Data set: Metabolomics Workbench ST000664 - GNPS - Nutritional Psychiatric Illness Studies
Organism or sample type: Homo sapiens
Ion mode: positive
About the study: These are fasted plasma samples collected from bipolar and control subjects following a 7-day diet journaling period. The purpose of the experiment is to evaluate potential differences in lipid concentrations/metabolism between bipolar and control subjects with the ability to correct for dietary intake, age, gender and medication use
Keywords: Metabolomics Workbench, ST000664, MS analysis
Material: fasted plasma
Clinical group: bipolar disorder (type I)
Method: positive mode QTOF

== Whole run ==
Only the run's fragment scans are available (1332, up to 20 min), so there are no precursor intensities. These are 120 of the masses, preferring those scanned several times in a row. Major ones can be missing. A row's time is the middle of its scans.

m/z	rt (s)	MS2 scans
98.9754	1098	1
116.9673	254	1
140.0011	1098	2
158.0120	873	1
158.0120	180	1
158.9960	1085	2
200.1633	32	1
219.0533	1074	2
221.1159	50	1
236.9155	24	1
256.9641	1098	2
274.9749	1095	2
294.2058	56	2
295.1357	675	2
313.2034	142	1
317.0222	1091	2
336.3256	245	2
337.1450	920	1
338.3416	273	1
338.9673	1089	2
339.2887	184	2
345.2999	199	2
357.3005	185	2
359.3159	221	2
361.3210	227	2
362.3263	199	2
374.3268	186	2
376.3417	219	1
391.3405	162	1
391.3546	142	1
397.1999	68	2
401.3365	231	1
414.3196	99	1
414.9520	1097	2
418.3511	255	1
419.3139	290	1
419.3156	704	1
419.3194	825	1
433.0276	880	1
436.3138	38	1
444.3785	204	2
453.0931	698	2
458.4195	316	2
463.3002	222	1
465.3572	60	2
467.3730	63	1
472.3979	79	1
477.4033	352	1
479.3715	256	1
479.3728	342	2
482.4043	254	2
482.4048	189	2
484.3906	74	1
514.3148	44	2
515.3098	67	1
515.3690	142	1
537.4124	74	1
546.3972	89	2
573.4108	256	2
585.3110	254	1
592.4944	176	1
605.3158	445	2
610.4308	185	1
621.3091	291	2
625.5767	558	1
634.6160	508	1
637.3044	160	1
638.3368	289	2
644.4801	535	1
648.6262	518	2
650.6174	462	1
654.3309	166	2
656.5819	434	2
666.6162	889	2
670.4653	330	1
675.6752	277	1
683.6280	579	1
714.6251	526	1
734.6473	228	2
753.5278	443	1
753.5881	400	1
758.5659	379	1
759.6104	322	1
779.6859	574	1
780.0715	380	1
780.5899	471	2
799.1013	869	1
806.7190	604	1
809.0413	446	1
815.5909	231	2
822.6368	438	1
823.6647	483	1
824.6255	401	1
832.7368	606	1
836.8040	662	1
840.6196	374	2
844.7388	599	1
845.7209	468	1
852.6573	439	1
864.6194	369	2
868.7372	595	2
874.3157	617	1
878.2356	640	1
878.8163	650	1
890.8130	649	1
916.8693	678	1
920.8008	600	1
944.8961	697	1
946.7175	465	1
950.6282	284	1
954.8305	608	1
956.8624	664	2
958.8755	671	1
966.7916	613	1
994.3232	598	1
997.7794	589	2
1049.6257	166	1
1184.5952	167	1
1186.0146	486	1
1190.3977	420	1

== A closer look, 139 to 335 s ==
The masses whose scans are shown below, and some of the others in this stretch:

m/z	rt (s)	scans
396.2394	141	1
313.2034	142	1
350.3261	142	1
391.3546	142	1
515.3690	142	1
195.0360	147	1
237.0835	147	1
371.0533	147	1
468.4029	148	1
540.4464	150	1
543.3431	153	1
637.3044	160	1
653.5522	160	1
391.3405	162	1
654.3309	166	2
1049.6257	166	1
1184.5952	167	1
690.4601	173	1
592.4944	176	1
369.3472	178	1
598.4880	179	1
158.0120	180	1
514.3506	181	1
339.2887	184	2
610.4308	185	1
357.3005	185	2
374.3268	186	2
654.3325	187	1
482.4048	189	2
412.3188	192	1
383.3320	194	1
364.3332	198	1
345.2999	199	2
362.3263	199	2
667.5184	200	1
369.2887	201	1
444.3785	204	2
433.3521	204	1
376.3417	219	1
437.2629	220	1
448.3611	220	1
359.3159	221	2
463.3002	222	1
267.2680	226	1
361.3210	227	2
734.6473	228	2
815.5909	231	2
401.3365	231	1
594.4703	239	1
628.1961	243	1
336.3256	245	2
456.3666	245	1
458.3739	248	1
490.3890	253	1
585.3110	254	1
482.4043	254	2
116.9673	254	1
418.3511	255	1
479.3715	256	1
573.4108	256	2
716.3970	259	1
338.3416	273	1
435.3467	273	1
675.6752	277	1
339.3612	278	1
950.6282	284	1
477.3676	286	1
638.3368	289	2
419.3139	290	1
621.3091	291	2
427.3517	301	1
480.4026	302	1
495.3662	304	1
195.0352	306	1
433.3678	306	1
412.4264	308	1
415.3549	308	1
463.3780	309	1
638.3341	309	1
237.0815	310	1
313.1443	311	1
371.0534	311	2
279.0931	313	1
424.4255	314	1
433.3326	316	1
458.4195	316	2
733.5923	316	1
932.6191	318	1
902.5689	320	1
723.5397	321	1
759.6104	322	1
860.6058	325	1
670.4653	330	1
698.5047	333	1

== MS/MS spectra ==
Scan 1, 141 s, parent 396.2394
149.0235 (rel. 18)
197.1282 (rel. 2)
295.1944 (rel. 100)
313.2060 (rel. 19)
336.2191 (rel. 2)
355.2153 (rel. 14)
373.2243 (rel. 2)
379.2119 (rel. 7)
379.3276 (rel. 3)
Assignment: No confident formula. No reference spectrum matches.

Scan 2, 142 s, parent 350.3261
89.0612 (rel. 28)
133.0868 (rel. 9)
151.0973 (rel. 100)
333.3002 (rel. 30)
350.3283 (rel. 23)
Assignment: [M+NH4]+ of C19H40O4; a weak lead is 2-[2-(2-tridecoxyethoxy)ethoxy]ethanol, CCCCCCCCCCCCCOCCOCCOCCO or something close to it. Likely class: Organooxygen compounds.
Assigned peaks: 350.3283 = C19H44NO4+ precursor; 333.3002 = C19H41O4+; 151.0973 = C6H15O4+

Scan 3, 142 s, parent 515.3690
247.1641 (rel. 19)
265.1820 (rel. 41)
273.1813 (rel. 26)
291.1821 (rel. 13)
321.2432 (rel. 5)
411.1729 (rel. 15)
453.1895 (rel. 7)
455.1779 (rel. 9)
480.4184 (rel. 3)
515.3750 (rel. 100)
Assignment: Best ion formula, uncertain: C30H52NaO5+. This scan alone may not settle the call.
Assigned peaks: 515.3750 = C30H52NaO5+ precursor; 273.1813 = C16H26NaO2+; 265.1820 = C16H25O3+

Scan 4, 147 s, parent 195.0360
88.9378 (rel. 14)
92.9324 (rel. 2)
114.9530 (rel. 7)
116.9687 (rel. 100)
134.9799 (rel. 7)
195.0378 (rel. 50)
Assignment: Likely inorganic or metal-containing ion.

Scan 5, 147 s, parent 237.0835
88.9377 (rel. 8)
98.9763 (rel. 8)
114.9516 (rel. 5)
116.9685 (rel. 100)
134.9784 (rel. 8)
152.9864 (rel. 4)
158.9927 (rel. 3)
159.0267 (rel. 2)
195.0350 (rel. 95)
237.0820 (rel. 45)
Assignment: Likely inorganic or metal-containing ion.

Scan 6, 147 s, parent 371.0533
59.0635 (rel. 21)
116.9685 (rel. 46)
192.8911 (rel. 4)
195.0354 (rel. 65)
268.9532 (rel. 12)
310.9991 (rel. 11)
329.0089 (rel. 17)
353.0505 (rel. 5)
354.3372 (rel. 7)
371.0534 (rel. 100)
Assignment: Likely metal adduct ion.

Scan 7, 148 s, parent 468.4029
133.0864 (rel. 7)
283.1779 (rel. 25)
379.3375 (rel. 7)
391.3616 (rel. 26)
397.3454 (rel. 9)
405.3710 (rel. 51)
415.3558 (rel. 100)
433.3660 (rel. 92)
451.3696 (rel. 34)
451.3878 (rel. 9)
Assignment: Losses from the precursor: H2O + NH3 to 433.3660. Ranked ion formulas (unconfirmed): C28H54NO4+, score 0.73. If right, neutral C28H53NO4, [M+H]+. Under C28H54NO4+: fragments: 433.3660 C28H49O3+, 415.3558 C28H47O2+, 405.3710 C27H49O2+, 397.3454 C28H45O+, 379.3375 C28H43+. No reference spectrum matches.

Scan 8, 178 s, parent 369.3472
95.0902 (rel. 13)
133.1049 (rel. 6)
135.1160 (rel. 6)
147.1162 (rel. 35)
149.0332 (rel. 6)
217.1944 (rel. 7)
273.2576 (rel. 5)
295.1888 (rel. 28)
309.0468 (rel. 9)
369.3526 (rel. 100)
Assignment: No confident formula. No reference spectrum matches.

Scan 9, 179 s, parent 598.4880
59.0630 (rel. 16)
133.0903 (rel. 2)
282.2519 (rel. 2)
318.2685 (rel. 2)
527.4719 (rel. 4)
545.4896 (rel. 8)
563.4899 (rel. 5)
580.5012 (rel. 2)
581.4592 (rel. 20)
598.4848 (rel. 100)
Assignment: [M+NH4]+ of C31H64O9; a weak lead is CCCCCCCCCCCCCCCOCCOCCOCCOCCOCCOCCOCCOCCO or something close to it.

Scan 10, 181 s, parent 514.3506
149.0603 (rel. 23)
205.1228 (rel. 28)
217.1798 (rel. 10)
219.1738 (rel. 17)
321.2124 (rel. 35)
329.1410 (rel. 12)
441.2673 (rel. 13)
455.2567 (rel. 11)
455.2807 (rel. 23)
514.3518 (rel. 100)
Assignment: Losses from the precursor: C3H9N to 455.2807. No confident formula. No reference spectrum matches.

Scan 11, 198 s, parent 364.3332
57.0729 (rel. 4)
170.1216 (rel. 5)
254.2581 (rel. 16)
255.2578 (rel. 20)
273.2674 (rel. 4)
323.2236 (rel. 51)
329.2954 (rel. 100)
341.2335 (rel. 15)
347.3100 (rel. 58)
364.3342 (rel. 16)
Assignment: Best ion formula, uncertain: C20H47NO2P+. This ion alone may not settle the call.
Assigned peaks: 364.3342 = C20H47NO2P+ precursor; 347.3100 = C20H44O2P+

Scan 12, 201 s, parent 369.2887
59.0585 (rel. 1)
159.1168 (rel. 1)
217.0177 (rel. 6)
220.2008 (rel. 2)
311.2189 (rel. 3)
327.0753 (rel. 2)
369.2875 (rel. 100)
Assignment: Best ion formula, uncertain: C20H43NaO2P+. This ion alone may not settle the call.

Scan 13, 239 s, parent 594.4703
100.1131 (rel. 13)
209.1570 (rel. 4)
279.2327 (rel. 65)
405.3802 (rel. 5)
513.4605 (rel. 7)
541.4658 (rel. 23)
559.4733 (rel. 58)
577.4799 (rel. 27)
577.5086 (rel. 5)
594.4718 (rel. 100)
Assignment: By mass alone: 100.1131 C6H14N+. No confident formula. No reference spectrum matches.

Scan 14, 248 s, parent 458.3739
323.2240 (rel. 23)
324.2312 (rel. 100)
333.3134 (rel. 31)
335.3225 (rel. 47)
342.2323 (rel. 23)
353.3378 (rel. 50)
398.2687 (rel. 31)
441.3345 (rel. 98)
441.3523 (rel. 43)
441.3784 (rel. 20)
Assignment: Best ion formula, uncertain: C26H50NO5+. What was isolated is the M+2 isotope of that ion.

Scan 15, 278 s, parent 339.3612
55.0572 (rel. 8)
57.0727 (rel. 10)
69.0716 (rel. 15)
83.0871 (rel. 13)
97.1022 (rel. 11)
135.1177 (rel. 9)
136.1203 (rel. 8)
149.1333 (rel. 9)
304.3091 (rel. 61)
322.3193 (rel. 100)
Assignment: By mass alone: 135.1177 C10H15+, 97.1022 C7H13+. No confident formula. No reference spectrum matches.

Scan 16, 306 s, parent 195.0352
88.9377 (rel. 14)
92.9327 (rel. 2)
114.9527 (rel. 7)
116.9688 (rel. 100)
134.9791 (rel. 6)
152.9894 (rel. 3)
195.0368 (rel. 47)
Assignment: Likely inorganic or metal-containing ion.

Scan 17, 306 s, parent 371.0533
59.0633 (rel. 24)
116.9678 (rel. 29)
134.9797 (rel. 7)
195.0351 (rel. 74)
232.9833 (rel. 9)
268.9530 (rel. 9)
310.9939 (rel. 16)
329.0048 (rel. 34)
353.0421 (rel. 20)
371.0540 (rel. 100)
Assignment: Likely metal adduct ion.

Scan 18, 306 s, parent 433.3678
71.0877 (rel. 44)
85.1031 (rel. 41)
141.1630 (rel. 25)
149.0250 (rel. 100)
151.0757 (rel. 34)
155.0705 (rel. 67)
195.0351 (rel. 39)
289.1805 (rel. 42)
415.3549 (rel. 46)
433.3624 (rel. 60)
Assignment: Best ion formula, uncertain: C28H49O3+.

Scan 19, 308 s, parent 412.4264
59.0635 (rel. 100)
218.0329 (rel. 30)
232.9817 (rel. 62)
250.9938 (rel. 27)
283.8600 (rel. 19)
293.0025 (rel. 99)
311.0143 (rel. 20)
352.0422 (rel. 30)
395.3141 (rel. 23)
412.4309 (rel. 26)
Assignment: No confident formula. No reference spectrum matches.

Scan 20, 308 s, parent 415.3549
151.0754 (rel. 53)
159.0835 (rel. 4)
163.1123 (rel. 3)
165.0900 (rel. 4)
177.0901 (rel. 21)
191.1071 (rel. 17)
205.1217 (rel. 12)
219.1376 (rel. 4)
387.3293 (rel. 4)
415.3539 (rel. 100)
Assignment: Ranked ion formulas (unconfirmed): C28H47O2+, score 0.81; C23H47N2O4+, score 0.16. Under C28H47O2+: assigned ions: 387.3293 C26H43O2+, 219.1376 C14H19O2+, 205.1217 C13H17O2+, 191.1071 C12H15O2+, 177.0901 C11H13O2+, 165.0900 C10H13O2+, 163.1123 C11H15O+, 151.0754 C9H11O2+. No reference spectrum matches.

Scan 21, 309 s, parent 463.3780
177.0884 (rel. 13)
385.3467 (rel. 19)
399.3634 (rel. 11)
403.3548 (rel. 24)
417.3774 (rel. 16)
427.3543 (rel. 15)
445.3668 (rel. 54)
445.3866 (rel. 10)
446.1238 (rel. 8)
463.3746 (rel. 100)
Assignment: Losses from the precursor: H2O to 445.3668, CH2O2 + H2O to 399.3634. No confident formula. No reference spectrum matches.

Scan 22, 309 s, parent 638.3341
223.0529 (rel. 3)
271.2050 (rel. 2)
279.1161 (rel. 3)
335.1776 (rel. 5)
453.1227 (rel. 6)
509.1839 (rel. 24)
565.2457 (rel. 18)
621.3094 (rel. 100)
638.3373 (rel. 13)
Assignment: Best ion formula, uncertain: C33H54NO7P2+.
Assigned peaks: 638.3373 = C33H54NO7P2+ precursor; 621.3094 = C33H51O7P2+; 565.2457 = C29H43O7P2+; 509.1839 = C25H35O7P2+; 453.1227 = C21H27O7P2+
Structure candidates for C33H50O7P2 [M+NH4]+, most likely first: CC(C)(C)c1ccc(OP2OCC3(CO2)COP(=O)(Oc2ccc(C(C)(C)C)cc2C(C)(C)C)OC3)c(C(C)(C)C)c1 39%; other 61%

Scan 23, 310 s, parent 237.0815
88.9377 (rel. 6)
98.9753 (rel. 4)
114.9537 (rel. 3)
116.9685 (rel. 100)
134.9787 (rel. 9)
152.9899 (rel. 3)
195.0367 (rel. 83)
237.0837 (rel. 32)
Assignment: Likely inorganic or metal-containing ion.

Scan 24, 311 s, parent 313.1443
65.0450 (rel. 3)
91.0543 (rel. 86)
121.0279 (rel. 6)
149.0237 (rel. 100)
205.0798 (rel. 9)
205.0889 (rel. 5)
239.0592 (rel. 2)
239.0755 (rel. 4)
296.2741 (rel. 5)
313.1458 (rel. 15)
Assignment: Likely Benzyl butyl phthalate, CCCCOC(=O)c1ccccc1C(=O)OCc1ccccc1 or a close isomer (C19H20O4, [M+H]+). Likely class: Benzene and substituted derivatives.
Assigned peaks: 313.1458 = C19H21O4+ precursor; 149.0237 = C8H5O3+; 121.0279 = C7H5O2+; 91.0543 = C7H7+
Structure candidates for C19H20O4 [M+H]+, most likely first: Benzyl butyl phthalate, CCCCOC(=O)c1ccccc1C(=O)OCc1ccccc1 46%; other 54%

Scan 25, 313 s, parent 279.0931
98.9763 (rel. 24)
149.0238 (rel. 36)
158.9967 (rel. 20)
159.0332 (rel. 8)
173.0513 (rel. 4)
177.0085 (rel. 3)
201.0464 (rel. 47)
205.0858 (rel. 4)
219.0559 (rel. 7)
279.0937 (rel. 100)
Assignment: Triphenylphosphine oxide, O=P(c1ccccc1)(c1ccccc1)c1ccccc1 or a close isomer (C18H15OP, [M+H]+).

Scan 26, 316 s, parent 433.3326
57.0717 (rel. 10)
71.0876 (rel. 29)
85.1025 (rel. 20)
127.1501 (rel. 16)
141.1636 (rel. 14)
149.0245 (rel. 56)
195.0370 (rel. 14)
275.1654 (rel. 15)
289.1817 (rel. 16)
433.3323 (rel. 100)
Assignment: Likely formula C27H44O4 ([M+H]+, ion C27H45O4+). This scan alone may not settle the call.
Assigned peaks: 433.3323 = C27H45O4+ precursor; 289.1817 = C18H25O3+; 275.1654 = C17H23O3+; 149.0245 = C8H5O3+; 141.1636 = C10H21+; 85.1025 = C6H13+

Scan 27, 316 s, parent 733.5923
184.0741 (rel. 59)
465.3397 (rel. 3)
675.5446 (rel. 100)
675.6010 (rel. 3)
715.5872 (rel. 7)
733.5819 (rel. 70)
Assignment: Ranked ion formulas (unconfirmed): C40H81N2O9+, score 0.15. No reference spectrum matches.

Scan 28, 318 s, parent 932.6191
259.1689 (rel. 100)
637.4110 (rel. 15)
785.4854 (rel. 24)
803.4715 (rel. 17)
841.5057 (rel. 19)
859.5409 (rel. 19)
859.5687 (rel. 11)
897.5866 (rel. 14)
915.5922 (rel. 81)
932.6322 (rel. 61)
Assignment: Losses from the precursor: NH3 to 915.5922, H2O + NH3 to 897.5866. No confident formula. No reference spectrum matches.

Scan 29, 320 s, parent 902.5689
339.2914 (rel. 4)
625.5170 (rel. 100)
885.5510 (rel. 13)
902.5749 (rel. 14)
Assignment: Likely formula C47H81O13P ([M+NH4]+, ion C47H85NO13P+). Likely class: Glycerophospholipids.
Assigned peaks: 902.5749 = C47H85NO13P+ precursor; 885.5510 = C47H82O13P+

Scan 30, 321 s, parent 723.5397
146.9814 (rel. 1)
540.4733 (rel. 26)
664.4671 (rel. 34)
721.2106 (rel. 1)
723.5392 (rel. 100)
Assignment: Tentatively the lipid SM 34:2;O2 (C39H77N2O6P, [M+Na]+).
Assigned peaks: 723.5392 = C39H77N2NaO6P+ precursor; 664.4671 = C36H68NNaO6P+

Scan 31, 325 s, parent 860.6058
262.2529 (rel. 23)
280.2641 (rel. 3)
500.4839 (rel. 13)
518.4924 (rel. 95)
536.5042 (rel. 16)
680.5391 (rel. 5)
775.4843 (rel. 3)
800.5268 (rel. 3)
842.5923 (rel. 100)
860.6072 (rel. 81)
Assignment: The ion is C46H86NO13+. Likely class: Sphingolipids.
Assigned peaks: 860.6072 = C46H86NO13+ precursor; 536.5042 = C34H66NO3+; 518.4924 = C34H64NO2+; 500.4839 = C34H62NO+; 262.2529 = C18H32N+

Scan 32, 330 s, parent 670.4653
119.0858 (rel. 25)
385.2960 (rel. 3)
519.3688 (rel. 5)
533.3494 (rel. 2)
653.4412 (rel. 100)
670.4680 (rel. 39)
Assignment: Likely formula C40H60O7 ([M+NH4]+, ion C40H64NO7+).
Assigned peaks: 670.4680 = C40H64NO7+ precursor; 653.4412 = C40H61O7+; 519.3688 = C31H51O6+; 119.0858 = C9H11+

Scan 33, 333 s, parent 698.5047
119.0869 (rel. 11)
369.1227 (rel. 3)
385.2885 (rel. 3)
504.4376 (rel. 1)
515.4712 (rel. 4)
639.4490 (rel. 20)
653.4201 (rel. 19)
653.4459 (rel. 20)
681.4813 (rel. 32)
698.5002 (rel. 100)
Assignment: Losses from the precursor: NH3 to 681.4813, C2H7N to 653.4459. By mass alone: 119.0869 C9H11+. Ranked ion formulas (unconfirmed): C41H68N3O6+, score 0.15. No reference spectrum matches.

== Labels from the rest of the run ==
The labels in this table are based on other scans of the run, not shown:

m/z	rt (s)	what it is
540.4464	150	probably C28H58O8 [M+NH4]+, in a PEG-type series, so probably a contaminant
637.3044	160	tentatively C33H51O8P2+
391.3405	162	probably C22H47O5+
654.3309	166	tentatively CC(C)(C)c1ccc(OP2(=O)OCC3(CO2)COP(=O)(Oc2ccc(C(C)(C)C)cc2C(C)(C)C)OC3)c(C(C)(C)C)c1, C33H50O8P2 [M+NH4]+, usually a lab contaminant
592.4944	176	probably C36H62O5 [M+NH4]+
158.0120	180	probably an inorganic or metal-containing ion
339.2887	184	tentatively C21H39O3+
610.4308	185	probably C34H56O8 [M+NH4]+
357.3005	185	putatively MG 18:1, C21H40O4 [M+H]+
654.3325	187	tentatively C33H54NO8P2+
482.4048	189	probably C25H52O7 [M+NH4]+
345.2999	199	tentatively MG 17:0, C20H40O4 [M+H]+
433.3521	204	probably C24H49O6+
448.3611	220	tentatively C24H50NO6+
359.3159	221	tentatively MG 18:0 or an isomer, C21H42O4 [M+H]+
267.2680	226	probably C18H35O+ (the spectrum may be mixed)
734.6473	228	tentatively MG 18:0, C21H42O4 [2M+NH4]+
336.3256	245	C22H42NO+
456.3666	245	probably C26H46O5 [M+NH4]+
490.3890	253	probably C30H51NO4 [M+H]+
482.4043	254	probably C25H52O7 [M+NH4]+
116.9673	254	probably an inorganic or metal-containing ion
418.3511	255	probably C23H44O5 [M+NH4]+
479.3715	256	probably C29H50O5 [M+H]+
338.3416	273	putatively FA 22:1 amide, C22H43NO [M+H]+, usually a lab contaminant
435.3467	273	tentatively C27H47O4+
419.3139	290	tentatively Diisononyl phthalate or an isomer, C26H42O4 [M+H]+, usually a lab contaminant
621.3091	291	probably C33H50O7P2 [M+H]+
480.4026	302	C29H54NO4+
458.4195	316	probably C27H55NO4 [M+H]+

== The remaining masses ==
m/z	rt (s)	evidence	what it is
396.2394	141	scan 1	unknown
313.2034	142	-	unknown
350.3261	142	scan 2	tentatively 2-[2-(2-tridecoxyethoxy)ethoxy]ethanol or an isomer, C19H40O4 [M+NH4]+, usually a lab contaminant
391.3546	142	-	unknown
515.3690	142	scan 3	tentatively C30H52NaO5+
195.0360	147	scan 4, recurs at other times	probably an inorganic or metal-containing ion (perhaps background, or a peak's tail)
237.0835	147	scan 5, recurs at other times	probably an inorganic or metal-containing ion (perhaps background, or a peak's tail)
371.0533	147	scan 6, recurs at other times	probably a metal adduct ion (perhaps background, or a peak's tail)
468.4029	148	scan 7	unknown
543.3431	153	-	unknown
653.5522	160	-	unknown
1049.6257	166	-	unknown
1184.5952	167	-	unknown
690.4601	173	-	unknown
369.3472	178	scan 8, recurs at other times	unknown (perhaps background, or a peak's tail)
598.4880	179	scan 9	tentatively CCCCCCCCCCCCCCCOCCOCCOCCOCCOCCOCCOCCOCCO or an isomer, C31H64O9 [M+NH4]+, usually a lab contaminant
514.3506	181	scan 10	unknown
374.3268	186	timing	probably [M+NH4]+ of the molecule that gives 357.3005 (putatively MG 18:1)
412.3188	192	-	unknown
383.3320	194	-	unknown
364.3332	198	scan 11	tentatively C20H47NO2P+
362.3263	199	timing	probably [M+NH4]+ of the molecule that gives 345.2999 (tentatively MG 17:0)
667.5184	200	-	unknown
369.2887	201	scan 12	tentatively C20H43NaO2P+
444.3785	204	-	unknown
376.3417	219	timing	probably [M+NH4]+ of the molecule that gives 359.3159 (tentatively MG 18:0 or an isomer)
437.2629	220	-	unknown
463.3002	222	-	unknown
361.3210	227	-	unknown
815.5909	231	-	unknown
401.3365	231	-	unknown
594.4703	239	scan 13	unknown
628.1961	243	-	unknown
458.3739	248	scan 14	perhaps an isotope peak of C26H50NO5+
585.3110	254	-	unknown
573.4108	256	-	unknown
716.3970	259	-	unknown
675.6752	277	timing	probably [2M+H]+ of the molecule that gives 338.3416 (putatively FA 22:1 amide), usually a lab contaminant
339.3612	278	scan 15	unknown
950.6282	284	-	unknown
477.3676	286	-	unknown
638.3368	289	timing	probably [M+NH4]+ of the molecule that gives 621.3091 (C33H50O7P2)
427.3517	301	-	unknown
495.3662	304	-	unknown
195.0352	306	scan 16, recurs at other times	probably an inorganic or metal-containing ion (perhaps background, or a peak's tail)
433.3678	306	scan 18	tentatively C28H49O3+
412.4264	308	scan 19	unknown
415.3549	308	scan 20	unknown
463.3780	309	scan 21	unknown
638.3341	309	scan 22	tentatively C33H54NO7P2+
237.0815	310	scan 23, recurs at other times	probably an inorganic or metal-containing ion (perhaps background, or a peak's tail)
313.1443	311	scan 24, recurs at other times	likely Benzyl butyl phthalate or an isomer, C19H20O4 [M+H]+, usually a lab contaminant (perhaps background, or a peak's tail)
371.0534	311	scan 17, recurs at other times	probably a metal adduct ion (perhaps background, or a peak's tail)
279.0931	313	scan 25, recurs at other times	likely Triphenylphosphine oxide or an isomer, C18H15OP [M+H]+, usually a lab contaminant (perhaps background, or a peak's tail)
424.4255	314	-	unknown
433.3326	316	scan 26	probably C27H44O4 [M+H]+
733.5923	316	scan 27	unknown
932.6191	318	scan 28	unknown
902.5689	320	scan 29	probably C47H81O13P [M+NH4]+
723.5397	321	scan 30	tentatively SM 34:2;O2, C39H77N2O6P [M+Na]+
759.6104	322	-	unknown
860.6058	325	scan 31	C46H86NO13+
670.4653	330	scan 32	probably C40H60O7 [M+NH4]+
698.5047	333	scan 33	unknown

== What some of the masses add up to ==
- At 185 s, 2 masses probably come from one molecule, putatively MG 18:1 (C21H40O4): 357.3005 [M+H]+ and 374.3268 [M+NH4]+.
- At 199 s, 2 masses probably come from one molecule, tentatively MG 17:0 (C20H40O4): 345.2999 [M+H]+ and 362.3263 [M+NH4]+.
- At 221 s, 2 masses probably come from one molecule, tentatively MG 18:0 or an isomer (C21H42O4): 359.3159 [M+H]+ and 376.3417 [M+NH4]+.
- At 273 s, 2 masses probably come from one molecule, putatively FA 22:1 amide (C22H43NO), usually a lab contaminant: 338.3416 [M+H]+ and 675.6752 [2M+H]+.
- At 291 s, 2 masses probably come from one molecule, C33H50O7P2: 621.3091 [M+H]+ and 638.3368 [M+NH4]+.